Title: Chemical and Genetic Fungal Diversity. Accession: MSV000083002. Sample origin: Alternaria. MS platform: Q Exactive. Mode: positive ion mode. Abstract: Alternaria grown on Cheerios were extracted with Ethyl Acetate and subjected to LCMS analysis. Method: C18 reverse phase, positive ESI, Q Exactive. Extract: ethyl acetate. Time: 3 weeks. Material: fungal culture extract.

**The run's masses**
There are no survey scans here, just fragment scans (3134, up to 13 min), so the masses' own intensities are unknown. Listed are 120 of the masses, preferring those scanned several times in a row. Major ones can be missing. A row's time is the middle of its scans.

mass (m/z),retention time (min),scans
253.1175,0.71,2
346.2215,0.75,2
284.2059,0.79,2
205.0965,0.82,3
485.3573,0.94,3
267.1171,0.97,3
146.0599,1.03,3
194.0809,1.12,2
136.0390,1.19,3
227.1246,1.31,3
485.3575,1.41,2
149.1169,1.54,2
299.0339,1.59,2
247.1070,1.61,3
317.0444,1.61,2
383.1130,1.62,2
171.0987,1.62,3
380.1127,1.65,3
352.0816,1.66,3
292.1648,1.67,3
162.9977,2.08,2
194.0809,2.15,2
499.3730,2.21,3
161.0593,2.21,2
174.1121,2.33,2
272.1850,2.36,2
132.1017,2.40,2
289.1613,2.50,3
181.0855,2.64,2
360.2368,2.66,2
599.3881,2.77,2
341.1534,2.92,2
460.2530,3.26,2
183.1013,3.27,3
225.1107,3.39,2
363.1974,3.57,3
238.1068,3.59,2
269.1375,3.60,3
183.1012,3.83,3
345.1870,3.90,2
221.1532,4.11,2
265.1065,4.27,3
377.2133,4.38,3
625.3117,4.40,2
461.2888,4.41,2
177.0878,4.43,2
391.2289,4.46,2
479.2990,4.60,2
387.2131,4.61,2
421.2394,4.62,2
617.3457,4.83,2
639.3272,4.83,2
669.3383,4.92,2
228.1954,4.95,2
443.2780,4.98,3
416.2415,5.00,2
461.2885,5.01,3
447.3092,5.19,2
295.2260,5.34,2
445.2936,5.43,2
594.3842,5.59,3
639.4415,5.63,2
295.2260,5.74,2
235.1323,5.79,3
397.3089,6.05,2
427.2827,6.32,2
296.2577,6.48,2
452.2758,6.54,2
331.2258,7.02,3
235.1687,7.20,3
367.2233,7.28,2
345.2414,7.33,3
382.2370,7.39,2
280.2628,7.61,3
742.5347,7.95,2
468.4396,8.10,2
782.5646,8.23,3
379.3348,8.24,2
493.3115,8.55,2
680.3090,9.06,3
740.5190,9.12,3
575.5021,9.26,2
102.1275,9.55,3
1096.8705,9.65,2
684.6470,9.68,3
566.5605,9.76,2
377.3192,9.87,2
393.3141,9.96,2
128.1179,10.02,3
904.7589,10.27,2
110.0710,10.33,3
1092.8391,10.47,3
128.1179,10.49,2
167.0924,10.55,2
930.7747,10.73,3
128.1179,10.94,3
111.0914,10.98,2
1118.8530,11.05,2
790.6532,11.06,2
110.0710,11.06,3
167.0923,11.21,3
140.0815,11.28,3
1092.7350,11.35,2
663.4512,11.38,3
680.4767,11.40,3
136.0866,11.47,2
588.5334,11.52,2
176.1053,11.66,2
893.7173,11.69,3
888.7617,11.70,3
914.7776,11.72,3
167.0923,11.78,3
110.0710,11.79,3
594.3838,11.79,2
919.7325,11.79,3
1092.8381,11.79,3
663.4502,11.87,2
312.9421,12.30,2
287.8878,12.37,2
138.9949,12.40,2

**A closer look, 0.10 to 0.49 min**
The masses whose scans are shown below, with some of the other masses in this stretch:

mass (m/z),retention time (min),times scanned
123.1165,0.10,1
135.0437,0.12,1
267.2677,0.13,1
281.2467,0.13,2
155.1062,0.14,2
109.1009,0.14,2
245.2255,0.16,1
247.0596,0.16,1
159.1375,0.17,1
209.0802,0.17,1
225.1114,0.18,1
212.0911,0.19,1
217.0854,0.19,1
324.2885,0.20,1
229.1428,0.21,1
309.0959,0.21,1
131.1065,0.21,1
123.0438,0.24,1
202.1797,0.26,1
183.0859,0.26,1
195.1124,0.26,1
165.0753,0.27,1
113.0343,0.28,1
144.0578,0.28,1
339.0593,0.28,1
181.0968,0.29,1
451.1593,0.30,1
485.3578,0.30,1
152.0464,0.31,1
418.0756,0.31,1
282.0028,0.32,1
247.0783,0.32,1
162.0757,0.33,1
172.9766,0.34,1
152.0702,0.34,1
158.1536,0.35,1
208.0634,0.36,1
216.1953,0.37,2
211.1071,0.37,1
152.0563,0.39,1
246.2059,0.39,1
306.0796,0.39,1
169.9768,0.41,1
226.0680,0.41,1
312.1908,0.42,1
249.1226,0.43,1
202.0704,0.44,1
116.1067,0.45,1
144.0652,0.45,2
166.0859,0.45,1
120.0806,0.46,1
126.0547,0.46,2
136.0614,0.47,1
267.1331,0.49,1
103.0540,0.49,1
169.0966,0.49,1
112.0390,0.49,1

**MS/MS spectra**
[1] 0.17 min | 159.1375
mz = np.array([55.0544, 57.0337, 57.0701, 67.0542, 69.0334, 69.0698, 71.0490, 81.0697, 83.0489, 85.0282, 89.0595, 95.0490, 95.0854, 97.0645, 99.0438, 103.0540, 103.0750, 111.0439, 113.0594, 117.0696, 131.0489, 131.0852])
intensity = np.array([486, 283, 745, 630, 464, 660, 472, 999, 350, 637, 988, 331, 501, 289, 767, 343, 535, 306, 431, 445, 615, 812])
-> Ion C9H19O2+, likely [M+H]+ of C9H18O2; structure open.
Assigned peaks:
55.0544: C4H7+
57.0337: C3H5O+
57.0701: C4H9+
67.0542: C5H7+
69.0334: C4H5O+
69.0698: C5H9+ (C4H10O2 lost)
71.0490: C4H7O+ (C5H12O lost)
81.0697: C6H9+
83.0489: C5H7O+
95.0854: C7H11+
97.0645: C6H9O+
103.0750: C5H11O2+ (C4H8 lost)
Ranked candidates for C9H18O2 [M+H]+:
Perlargonic acid, CCCCCCCCC(=O)O: 0.17
7-methyloctanoic acid, CC(C)CCCCCC(=O)O: 0.14
6-methyloctanoic acid, CCC(C)CCCCC(=O)O: 0.07
4-Methyl-octanoic Acid, CCCCC(C)CCC(=O)O: 0.05
4-hydroxynon-2-en-1-ol, CCCCCC(O)C=CCO: 0.03
not listed: 0.54

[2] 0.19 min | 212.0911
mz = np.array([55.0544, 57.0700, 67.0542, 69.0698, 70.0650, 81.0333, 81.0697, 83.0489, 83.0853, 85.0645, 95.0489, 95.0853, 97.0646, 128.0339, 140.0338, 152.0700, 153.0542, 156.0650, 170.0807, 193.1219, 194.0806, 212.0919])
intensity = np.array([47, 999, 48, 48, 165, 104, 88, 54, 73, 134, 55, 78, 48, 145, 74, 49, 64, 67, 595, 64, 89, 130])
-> The ion is C10H14NO4+.
Assigned peaks:
55.0544: C4H7+
57.0700: C4H9+
67.0542: C5H7+
69.0698: C5H9+
70.0650: C4H8N+
81.0333: C5H5O+
81.0697: C6H9+
83.0489: C5H7O+
83.0853: C6H11+
85.0645: C5H9O+
95.0489: C6H7O+
95.0853: C7H11+
97.0646: C6H9O+
128.0339: C5H6NO3+ (C5H8O lost)
140.0338: C6H6NO3+ (C4H8O lost)
152.0700: C8H10NO2+ (C2H4O2 lost)
153.0542: C8H9O3+ (C2H5NO lost)
156.0650: C7H10NO3+ (C3H4O lost)
170.0807: C8H12NO3+ (C2H2O lost)
194.0806: C10H12NO3+ (H2O lost)
212.0919: C10H14NO4+ (precursor)

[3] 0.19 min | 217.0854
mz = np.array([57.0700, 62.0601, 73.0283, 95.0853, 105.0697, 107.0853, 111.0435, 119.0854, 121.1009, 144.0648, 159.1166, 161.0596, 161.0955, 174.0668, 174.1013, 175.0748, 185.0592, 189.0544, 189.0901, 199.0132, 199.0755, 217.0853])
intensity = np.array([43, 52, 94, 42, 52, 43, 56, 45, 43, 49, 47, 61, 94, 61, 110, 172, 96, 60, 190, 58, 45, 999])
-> The ion is C13H13O3+.
Assigned peaks:
73.0283: C3H5O2+
105.0697: C8H9+
111.0435: C6H7O2+
119.0854: C9H11+ (C4H2O3 lost)
161.0596: C10H9O2+ (C3H4O lost)
161.0955: C11H13O+ (C2O2 lost)
174.0668: C11H10O2+•
175.0748: C11H11O2+ (C2H2O lost)
185.0592: C12H9O2+ (CH4O lost)
189.0544: C11H9O3+ (C2H4 lost)
189.0901: C12H13O2+ (CO lost)
199.0755: C13H11O2+ (H2O lost)
217.0853: C13H13O3+ (precursor)

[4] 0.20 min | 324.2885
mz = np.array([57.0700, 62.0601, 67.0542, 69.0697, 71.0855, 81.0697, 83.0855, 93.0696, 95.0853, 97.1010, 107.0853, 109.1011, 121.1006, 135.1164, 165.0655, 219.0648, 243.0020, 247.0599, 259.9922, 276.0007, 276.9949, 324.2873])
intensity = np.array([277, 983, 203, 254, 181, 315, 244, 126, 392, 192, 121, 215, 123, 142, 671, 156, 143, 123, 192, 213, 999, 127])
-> [M+H]+ of NAE 18:2, C20H37NO2 (rule-based lipid annotation).
Assigned peaks:
57.0700: C4H9+
62.0601: C2H8NO+
67.0542: C5H7+
69.0697: C5H9+
71.0855: C5H11+
81.0697: C6H9+
83.0855: C6H11+
93.0696: C7H9+
95.0853: C7H11+
97.1010: C7H13+
107.0853: C8H11+
109.1011: C8H13+
121.1006: C9H13+
135.1164: C10H15+
324.2873: C20H38NO2+ (precursor)

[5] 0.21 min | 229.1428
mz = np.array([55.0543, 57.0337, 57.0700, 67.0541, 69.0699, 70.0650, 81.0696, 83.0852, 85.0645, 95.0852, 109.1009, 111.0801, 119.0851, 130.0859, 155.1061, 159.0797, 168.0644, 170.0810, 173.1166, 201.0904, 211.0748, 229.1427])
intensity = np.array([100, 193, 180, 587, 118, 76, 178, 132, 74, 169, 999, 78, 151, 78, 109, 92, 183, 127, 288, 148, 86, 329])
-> Ion C12H21O4+, likely [M+H]+ of C12H20O4; structure open.
Assigned peaks:
55.0543: C4H7+
57.0337: C3H5O+
57.0700: C4H9+
67.0541: C5H7+
69.0699: C5H9+
81.0696: C6H9+
83.0852: C6H11+
85.0645: C5H9O+
95.0852: C7H11+
109.1009: C8H13+
111.0801: C7H11O+
119.0851: C9H11+
155.1061: C9H15O2+ (C3H6O2 lost)
159.0797: C11H11O+
173.1166: C9H17O3+ (C3H4O lost)
229.1427: C12H21O4+ (precursor)

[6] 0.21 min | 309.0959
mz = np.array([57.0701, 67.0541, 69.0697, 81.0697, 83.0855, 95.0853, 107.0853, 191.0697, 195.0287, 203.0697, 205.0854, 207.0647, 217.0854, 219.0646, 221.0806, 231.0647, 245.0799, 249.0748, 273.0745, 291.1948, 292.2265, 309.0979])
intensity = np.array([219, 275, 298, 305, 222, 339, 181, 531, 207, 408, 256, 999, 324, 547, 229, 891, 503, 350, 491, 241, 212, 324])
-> The ion is C15H17O7+.
Assigned peaks:
57.0701: C4H9+
67.0541: C5H7+
69.0697: C5H9+
81.0697: C6H9+
83.0855: C6H11+
95.0853: C7H11+
107.0853: C8H11+
191.0697: C11H11O3+
195.0287: C9H7O5+
203.0697: C12H11O3+
205.0854: C12H13O3+
207.0647: C11H11O4+
217.0854: C13H13O3+ (C2H4O4 lost)
219.0646: C12H11O4+ (C3H6O3 lost)
221.0806: C12H13O4+ (C3H4O3 lost)
231.0647: C13H11O4+ (C2H6O3 lost)
245.0799: C14H13O4+ (CH2O2 + H2O lost)
249.0748: C13H13O5+ (C2H4O2 lost)
273.0745: C15H13O5+ (2 H2O lost)
309.0979: C15H17O7+ (precursor)

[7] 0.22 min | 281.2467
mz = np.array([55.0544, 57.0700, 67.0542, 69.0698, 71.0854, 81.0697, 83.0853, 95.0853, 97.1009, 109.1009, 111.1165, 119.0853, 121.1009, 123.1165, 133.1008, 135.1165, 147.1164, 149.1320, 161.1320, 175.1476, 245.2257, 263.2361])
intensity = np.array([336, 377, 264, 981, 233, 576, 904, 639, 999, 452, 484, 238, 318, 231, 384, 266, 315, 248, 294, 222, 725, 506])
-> The ion is C18H33O2+.
Assigned peaks:
55.0544: C4H7+
57.0700: C4H9+
67.0542: C5H7+
69.0698: C5H9+
71.0854: C5H11+
81.0697: C6H9+
83.0853: C6H11+
95.0853: C7H11+
97.1009: C7H13+
109.1009: C8H13+
111.1165: C8H15+
119.0853: C9H11+
121.1009: C9H13+
123.1165: C9H15+
133.1008: C10H13+
135.1165: C10H15+
147.1164: C11H15+
149.1320: C11H17+
245.2257: C18H29+ (2 H2O lost)
263.2361: C18H31O+ (H2O lost)

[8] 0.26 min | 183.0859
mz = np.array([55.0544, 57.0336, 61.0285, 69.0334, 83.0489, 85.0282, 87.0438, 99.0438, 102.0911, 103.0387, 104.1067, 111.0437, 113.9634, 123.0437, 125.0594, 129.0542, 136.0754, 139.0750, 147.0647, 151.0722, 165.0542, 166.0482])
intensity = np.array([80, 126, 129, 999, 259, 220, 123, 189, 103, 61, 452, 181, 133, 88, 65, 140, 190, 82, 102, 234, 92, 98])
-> Tentatively Mannitol, OCC(O)C(O)C(O)C(O)CO or a related isomer (C6H14O6, [M+H]+).
Assigned peaks:
55.0544: C4H7+
57.0336: C3H5O+
61.0285: C2H5O2+
69.0334: C4H5O+
83.0489: C5H7O+
85.0282: C4H5O2+
87.0438: C4H7O2+
99.0438: C5H7O2+
103.0387: C4H7O3+
111.0437: C6H7O2+
129.0542: C6H9O3+ (3 H2O lost)
147.0647: C6H11O4+ (2 H2O lost)
Ranked candidates for C6H14O6 [M+H]+:
Mannitol, OCC(O)C(O)C(O)C(O)CO: 0.49
3-[(1S)-1,2-dihydroxyethoxy]butane-1,2,4-triol, OCC(O)OC(CO)C(O)CO: 0.05
2-(hydroxymethyl)pentane-1,2,3,4,5-pentol, OCC(O)C(O)C(O)(CO)CO: 0.03
not listed: 0.43

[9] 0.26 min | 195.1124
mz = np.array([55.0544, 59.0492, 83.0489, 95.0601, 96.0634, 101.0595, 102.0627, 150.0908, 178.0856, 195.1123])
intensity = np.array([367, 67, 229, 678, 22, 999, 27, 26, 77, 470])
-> The ion is C10H15N2O2+.
Assigned peaks:
55.0544: C4H7+
59.0492: C3H7O+
83.0489: C5H7O+
95.0601: C5H7N2+
101.0595: C5H9O2+ (C5H6N2 lost)
178.0856: C10H12NO2+ (NH3 lost)
195.1123: C10H15N2O2+ (precursor)

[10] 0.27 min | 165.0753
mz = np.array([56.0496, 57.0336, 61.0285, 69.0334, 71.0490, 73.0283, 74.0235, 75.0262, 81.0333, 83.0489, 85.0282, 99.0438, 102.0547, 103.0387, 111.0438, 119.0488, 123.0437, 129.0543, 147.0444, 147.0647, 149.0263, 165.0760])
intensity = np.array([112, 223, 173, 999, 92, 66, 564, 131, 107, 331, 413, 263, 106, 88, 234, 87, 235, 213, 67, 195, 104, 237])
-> Appears at about the same time as scan 8, and the two masses fit one molecule, C6H14O6, as [M+H]+ there and [M+H-H2O]+ here. The ion is then C6H13O5+.
Assigned peaks:
57.0336: C3H5O+
61.0285: C2H5O2+
69.0334: C4H5O+
71.0490: C4H7O+ (C2H6O4 lost)
73.0283: C3H5O2+ (C3H8O3 lost)
81.0333: C5H5O+
83.0489: C5H7O+
85.0282: C4H5O2+
99.0438: C5H7O2+
103.0387: C4H7O3+ (C2H6O2 lost)
111.0438: C6H7O2+ (3 H2O lost)
129.0543: C6H9O3+ (2 H2O lost)
147.0647: C6H11O4+ (H2O lost)
165.0760: C6H13O5+ (precursor)
Ranked candidates:
Mannitol, OCC(O)C(O)C(O)C(O)CO as [M+H-H2O]+: 0.09
1,5-anhydro-glucitol, OCC1OCC(O)C(O)C1O as [M+H]+: 0.09
2-[(1R)-1,2-dihydroxyethyl]oxolane-3,4-diol, OCC(O)C1OCC(O)C1O as [M+H]+: 0.07
3,4,5-trihydroxy-2-(hydroxymethyl)pentanal, O=CC(CO)C(O)C(O)CO as [M+H]+: 0.05
not listed: 0.70

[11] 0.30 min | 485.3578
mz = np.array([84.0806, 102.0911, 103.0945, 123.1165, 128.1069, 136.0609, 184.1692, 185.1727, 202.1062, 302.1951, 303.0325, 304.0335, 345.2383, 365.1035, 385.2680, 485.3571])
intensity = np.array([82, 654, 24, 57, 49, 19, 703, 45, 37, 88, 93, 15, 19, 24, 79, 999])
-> Ion C26H49N2O6+, likely [M+H]+ of C26H48N2O6; structure open.
Assigned peaks:
84.0806: C5H10N+
102.0911: C5H12NO+
123.1165: C9H15+
128.1069: C7H14NO+
184.1692: C11H22NO+
202.1062: C9H16NO4+
302.1951: C15H28NO5+
385.2680: C20H37N2O5+
485.3571: C26H49N2O6+ (precursor)
Ranked candidates for C26H48N2O6 [M+H]+:
CC1(C)CC(OC(=O)CCC(=O)OC2CC(C)(C)N(CCO)C(C)(C)C2)CC(C)(C)N1CCO: 0.31
CC1(C)CC(O)CC(C)(C)N1CCOC(=O)CCC(=O)OCCN1C(C)(C)CC(O)CC1(C)C (in silico): 0.05
CCON1C(C)(C)CC(OC(=O)CCC(=O)OC2CC(C)(C)N(OCC)C(C)(C)C2)CC1(C)C: 0.04
CC(O)N1C(C)(C)CC(OC(=O)CCC(=O)OC2CC(C)(C)N(C(C)O)C(C)(C)C2)CC1(C)C: 0.03
not listed: 0.57

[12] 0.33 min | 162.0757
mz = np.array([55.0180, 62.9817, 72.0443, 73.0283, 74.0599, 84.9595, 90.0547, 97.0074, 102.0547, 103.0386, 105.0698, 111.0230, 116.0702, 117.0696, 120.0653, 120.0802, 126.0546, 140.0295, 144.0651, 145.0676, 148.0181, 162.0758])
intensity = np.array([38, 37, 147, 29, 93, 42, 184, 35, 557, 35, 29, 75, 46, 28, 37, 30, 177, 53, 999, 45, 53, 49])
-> Ion C6H12NO4+, likely [M+H]+ of C6H11NO4; structure open.
Assigned peaks:
72.0443: C3H6NO+ (C3H6O3 lost)
74.0599: C3H8NO+ (C3H4O3 lost)
90.0547: C3H8NO2+ (C3H4O2 lost)
102.0547: C4H8NO2+ (C2H4O2 lost)
116.0702: C5H10NO2+ (CH2O2 lost)
126.0546: C6H8NO2+ (2 H2O lost)
144.0651: C6H10NO3+ (H2O lost)
162.0758: C6H12NO4+ (precursor)

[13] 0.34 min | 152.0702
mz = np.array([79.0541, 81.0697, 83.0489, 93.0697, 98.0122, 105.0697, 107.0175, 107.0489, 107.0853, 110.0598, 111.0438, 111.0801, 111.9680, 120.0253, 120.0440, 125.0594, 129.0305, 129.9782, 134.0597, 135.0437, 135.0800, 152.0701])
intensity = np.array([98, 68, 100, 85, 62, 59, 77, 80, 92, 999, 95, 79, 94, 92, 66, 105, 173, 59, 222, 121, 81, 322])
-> Ion C8H10NO2+, likely [M+H]+ of C8H9NO2; structure open.
Assigned peaks:
79.0541: C6H7+ (C2H3NO2 lost)
81.0697: C6H9+ (C2HNO2 lost)
83.0489: C5H7O+ (C3H3NO lost)
93.0697: C7H9+ (CHNO2 lost)
107.0489: C7H7O+ (CH3NO lost)
110.0598: C6H8NO+ (C2H2O lost)
111.0438: C6H7O2+ (C2H3N lost)
120.0440: C7H6NO+ (CH4O lost)
125.0594: C7H9O2+ (HCN lost)
134.0597: C8H8NO+ (H2O lost)
135.0437: C8H7O2+ (NH3 lost)
152.0701: C8H10NO2+ (precursor)

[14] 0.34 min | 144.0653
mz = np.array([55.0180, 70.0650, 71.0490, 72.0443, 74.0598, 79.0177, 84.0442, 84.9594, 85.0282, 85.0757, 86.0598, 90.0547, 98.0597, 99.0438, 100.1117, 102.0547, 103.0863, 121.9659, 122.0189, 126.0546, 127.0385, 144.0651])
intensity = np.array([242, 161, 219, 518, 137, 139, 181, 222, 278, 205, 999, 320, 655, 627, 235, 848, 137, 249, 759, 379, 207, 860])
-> The ion is C6H10NO3+. May be an in-source fragment.
Assigned peaks:
55.0180: C3H3O+ (C3H7NO2 lost)
70.0650: C4H8N+ (C2H2O3 lost)
71.0490: C4H7O+ (C2H3NO2 lost)
72.0443: C3H6NO+ (C3H4O2 lost)
74.0598: C3H8NO+ (C3H2O2 lost)
79.0177: C5H3O+
84.0442: C4H6NO+ (C2H4O2 lost)
85.0282: C4H5O2+ (C2H5NO lost)
86.0598: C4H8NO+ (C2H2O2 lost)
90.0547: C3H8NO2+ (C3H2O lost)
98.0597: C5H8NO+ (CH2O2 lost)
99.0438: C5H7O2+ (CH3NO lost)
102.0547: C4H8NO2+ (C2H2O lost)
126.0546: C6H8NO2+ (H2O lost)
127.0385: C6H7O3+ (NH3 lost)
144.0651: C6H10NO3+ (precursor)

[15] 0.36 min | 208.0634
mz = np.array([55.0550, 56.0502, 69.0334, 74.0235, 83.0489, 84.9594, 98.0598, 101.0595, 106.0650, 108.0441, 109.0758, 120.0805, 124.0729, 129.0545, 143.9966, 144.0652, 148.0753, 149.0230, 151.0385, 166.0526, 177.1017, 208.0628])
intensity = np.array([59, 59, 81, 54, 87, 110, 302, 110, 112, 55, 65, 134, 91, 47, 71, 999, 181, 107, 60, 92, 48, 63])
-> Ion C7H14NO4S+, likely [M+H]+ of C7H13NO4S; structure open. Class: Carboxylic acids and derivatives.
Assigned peaks:
55.0550: C4H7+
56.0502: C3H6N+
69.0334: C4H5O+
74.0235: C2H4NO2+
83.0489: C5H7O+
98.0598: C5H8NO+
101.0595: C5H9O2+
106.0650: C7H8N+
108.0441: C6H6NO+
129.0545: C6H9O3+ (CH5NOS lost)
144.0652: C6H10NO3+ (CH4OS lost)
166.0526: C5H12NO3S+ (C2H2O lost)
208.0628: C7H14NO4S+ (precursor)
Ranked candidates for C7H13NO4S [M+H]+:
N-Acetylmethionine sulfoxide, CC(=O)NC(CCS(C)=O)C(=O)O: 0.46
not listed: 0.54

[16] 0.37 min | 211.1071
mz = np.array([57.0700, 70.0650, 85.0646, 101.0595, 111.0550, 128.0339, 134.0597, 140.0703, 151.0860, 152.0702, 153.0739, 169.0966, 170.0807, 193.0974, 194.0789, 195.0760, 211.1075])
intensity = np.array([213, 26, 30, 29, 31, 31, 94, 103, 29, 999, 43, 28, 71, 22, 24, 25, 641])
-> The ion is C10H15N2O3+.
Assigned peaks:
57.0700: C4H9+
134.0597: C8H8NO+ (C2H7NO2 lost)
140.0703: C7H10NO2+ (C3H5NO lost)
152.0702: C8H10NO2+ (C2H5NO lost)
170.0807: C8H12NO3+ (C2H3N lost)
211.1075: C10H15N2O3+ (precursor)
Ranked candidates for C10H14N2O3 [M+H]+:
CC(=O)NCc1c(CO)cnc(C)c1O: 0.14
CC(=O)NCc1c(O)c(=O)cc(C)n1C: 0.05
not listed: 0.81

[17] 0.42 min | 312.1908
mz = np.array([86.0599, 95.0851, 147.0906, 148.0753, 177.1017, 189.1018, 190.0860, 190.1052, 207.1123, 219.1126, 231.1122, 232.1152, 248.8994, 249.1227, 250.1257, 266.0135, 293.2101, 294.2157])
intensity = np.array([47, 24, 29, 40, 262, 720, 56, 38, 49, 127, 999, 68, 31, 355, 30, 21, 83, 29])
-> Ion C15H26N3O4+, likely [M+NH4]+ of C15H22N2O4; structure open. Class: Benzene and substituted derivatives.
Assigned peaks:
86.0599: C4H8NO+
177.1017: C10H13N2O+
207.1123: C11H15N2O2+
219.1126: C12H15N2O2+
231.1122: C13H15N2O2+
249.1227: C13H17N2O3+
Ranked candidates for C15H22N2O4 [M+NH4]+:
CCOC(c1ccc(NC(C)=O)cc1)C(CO)NC(C)=O (in silico): 0.12
not listed: 0.88

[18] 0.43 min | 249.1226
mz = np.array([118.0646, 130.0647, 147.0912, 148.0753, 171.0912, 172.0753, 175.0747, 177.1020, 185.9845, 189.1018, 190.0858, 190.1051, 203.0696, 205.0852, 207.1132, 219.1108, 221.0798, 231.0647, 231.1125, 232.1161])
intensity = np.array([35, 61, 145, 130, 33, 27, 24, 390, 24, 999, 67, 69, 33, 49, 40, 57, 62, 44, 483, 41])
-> The ion is C13H17N2O3+.
Assigned peaks:
130.0647: C9H8N+
147.0912: C9H11N2+
148.0753: C9H10NO+
177.1020: C10H13N2O+ (C3H4O2 lost)
189.1018: C11H13N2O+ (C2H4O2 lost)
190.0858: C11H12NO2+ (C2H5NO lost)
205.0852: C12H13O3+ (CH4N2 lost)
207.1132: C11H15N2O2+ (C2H2O lost)
231.1125: C13H15N2O2+ (H2O lost)

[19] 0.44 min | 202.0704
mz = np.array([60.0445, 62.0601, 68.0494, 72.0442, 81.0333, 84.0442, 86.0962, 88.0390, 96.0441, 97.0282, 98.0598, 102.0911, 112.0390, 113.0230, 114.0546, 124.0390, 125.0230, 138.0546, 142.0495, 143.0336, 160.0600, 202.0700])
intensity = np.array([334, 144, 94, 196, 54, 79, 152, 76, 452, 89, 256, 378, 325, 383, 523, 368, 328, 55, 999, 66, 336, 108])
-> The ion is C8H12NO5+.
Assigned peaks:
60.0445: C2H6NO+
62.0601: C2H8NO+
68.0494: C4H6N+
72.0442: C3H6NO+
81.0333: C5H5O+
84.0442: C4H6NO+
86.0962: C5H12N+
88.0390: C3H6NO2+
96.0441: C5H6NO+
97.0282: C5H5O2+
98.0598: C5H8NO+
102.0911: C5H12NO+ (C3O4 lost)
112.0390: C5H6NO2+ (C3H6O3 lost)
113.0230: C5H5O3+ (C3H7NO2 lost)
114.0546: C5H8NO2+ (C3H4O3 lost)
124.0390: C6H6NO2+ (C2H6O3 lost)
125.0230: C6H5O3+ (C2H7NO2 lost)
138.0546: C7H8NO2+ (CH2O2 + H2O lost)
142.0495: C6H8NO3+ (C2H4O2 lost)
143.0336: C6H7O4+ (C2H5NO lost)
160.0600: C6H10NO4+ (C2H2O lost)
202.0700: C8H12NO5+ (precursor)
Ranked candidates:
CC(=O)NC1C(=O)OC(CO)C(O)C1O as [M+H-H2O]+: 0.29
CC(=O)NC1=CC(O)C(CO)OC1=O as [M+H]+: 0.12
CC(=O)NC1C2OCC(O2)C2OC12O as [M+H]+: 0.05
not listed: 0.54

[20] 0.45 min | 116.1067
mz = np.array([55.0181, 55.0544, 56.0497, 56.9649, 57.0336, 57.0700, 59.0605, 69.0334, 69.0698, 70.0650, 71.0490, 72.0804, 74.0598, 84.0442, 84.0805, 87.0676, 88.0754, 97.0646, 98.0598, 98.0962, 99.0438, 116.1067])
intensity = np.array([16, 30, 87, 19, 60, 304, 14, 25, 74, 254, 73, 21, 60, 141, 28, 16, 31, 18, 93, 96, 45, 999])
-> The ion is C6H14NO+. May be an in-source fragment.
Assigned peaks:
55.0181: C3H3O+
55.0544: C4H7+ (C2H7NO lost)
56.0497: C3H6N+ (C3H8O lost)
57.0336: C3H5O+ (C3H9N lost)
57.0700: C4H9+ (C2H5NO lost)
69.0698: C5H9+ (CH5NO lost)
70.0650: C4H8N+ (C2H6O lost)
71.0490: C4H7O+ (C2H7N lost)
72.0804: C4H10N+ (C2H4O lost)
74.0598: C3H8NO+ (C3H6 lost)
84.0805: C5H10N+ (CH4O lost)
88.0754: C4H10NO+ (C2H4 lost)
98.0962: C6H12N+ (H2O lost)
116.1067: C6H14NO+ (precursor)

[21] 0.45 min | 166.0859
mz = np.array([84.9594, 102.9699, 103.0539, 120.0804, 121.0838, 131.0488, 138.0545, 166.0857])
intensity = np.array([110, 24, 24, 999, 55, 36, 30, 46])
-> Phenylalanine, C9H11NO2, [M+H]+, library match (level 2). SMILES NC(Cc1ccccc1)C(=O)O. Belongs to Carboxylic acids and derivatives.
Assigned peaks:
103.0539: C8H7+ (CH5NO2 lost)
120.0804: C8H10N+ (CH2O2 lost)
131.0488: C9H7O+ (H2O + NH3 lost)
166.0857: C9H12NO2+ (precursor)

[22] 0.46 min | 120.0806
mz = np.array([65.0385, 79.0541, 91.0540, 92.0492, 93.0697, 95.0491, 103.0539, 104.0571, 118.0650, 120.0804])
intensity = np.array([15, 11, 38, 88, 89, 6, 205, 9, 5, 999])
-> The ion is C8H10N+. May be an in-source fragment.
Assigned peaks:
65.0385: C5H5+ (C3H5N lost)
79.0541: C6H7+ (C2H3N lost)
91.0540: C7H7+ (CH3N lost)
92.0492: C6H6N+ (C2H4 lost)
93.0697: C7H9+ (HCN lost)
103.0539: C8H7+ (NH3 lost)
120.0804: C8H10N+ (precursor)

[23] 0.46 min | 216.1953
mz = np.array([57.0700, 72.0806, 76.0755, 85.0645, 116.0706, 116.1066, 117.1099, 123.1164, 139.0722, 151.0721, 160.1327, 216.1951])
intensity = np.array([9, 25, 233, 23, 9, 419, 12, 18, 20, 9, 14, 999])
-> Level 3: related to the [M+H]+ ion of 4-Hydroxy-1-(2-hydroxyethyl)-2,2,6,6-tetramethylpiperidine, CC1(C)CC(O)CC(C)(C)N1CCO, with +CH2 (+14.0157 Da). 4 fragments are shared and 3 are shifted. So [M+H]+ of C12H25NO2. Treat the relationship as a lead only.
Assigned peaks:
57.0700: C4H9+
72.0806: C4H10N+
76.0755: C3H10NO+
85.0645: C5H9O+
116.1066: C6H14NO+
123.1164: C9H15+
216.1951: C12H26NO2+ (precursor)

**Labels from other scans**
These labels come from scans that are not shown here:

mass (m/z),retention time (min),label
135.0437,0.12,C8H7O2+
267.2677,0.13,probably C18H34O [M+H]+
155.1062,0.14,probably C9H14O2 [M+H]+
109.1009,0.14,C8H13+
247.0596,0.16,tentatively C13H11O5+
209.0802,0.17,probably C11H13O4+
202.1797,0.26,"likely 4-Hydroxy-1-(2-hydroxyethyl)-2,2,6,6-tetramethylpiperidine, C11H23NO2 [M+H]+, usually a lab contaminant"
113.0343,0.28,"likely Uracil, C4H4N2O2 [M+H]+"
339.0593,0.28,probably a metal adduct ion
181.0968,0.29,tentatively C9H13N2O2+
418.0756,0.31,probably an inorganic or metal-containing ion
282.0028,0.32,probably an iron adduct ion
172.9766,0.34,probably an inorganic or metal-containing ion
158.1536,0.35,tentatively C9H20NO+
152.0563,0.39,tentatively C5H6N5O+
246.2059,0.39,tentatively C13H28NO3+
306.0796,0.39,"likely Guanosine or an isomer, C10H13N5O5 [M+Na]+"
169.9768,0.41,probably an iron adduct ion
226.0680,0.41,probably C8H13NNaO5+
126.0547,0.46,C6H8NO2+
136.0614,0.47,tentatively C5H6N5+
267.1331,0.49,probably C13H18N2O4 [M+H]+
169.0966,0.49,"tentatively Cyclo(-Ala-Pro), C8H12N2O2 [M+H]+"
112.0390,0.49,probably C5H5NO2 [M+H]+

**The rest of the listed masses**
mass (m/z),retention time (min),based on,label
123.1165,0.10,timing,probably [M+H-2H2O]+ of the molecule that gives 159.1375 (C9H18O2)
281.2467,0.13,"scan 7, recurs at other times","C18H33O2+ (perhaps background, or a peak's tail)"
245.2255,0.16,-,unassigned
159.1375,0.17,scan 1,probably C9H18O2 [M+H]+
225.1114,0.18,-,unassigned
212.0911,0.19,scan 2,C10H14NO4+
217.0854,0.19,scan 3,C13H13O3+
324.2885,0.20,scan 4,"NAE 18:2, C20H37NO2 [M+H]+"
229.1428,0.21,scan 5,probably C12H20O4 [M+H]+
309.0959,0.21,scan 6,C15H17O7+
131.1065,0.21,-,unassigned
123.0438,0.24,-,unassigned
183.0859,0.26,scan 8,"tentatively Mannitol or an isomer, C6H14O6 [M+H]+"
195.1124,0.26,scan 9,C10H15N2O2+
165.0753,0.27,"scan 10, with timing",probably [M+H-H2O]+ of the molecule that gives 183.0859 (tentatively Mannitol or an isomer)
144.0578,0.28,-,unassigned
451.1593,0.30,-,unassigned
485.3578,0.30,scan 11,probably C26H48N2O6 [M+H]+
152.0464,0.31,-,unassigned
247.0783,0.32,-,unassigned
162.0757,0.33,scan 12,probably C6H11NO4 [M+H]+
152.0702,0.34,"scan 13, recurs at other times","probably C8H9NO2 [M+H]+ (perhaps background, or a peak's tail)"
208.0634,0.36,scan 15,probably C7H13NO4S [M+H]+
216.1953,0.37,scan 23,probably C12H25NO2 [M+H]+
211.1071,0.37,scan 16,C10H15N2O3+
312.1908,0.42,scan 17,probably C15H22N2O4 [M+NH4]+
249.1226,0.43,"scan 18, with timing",probably [M+H-H2O]+ of the molecule that gives 267.1331 (C13H18N2O4)
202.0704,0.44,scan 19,C8H12NO5+
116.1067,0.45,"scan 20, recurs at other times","C6H14NO+ (perhaps background, or a peak's tail)"
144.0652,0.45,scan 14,C6H10NO3+
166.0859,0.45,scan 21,"putatively Phenylalanine, C9H11NO2 [M+H]+"
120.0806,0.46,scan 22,C8H10N+
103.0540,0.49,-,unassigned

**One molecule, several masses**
- At 0.17 min, 2 masses probably come from one molecule, C9H18O2: 159.1375 [M+H]+ and 123.1165 [M+H-2H2O]+.
- At 0.26 min, 2 masses probably come from one molecule, tentatively Mannitol or an isomer (C6H14O6): 183.0859 [M+H]+ and 165.0753 [M+H-H2O]+.
- At 0.49 min, 2 masses probably come from one molecule, C13H18N2O4: 267.1331 [M+H]+ and 249.1226 [M+H-H2O]+.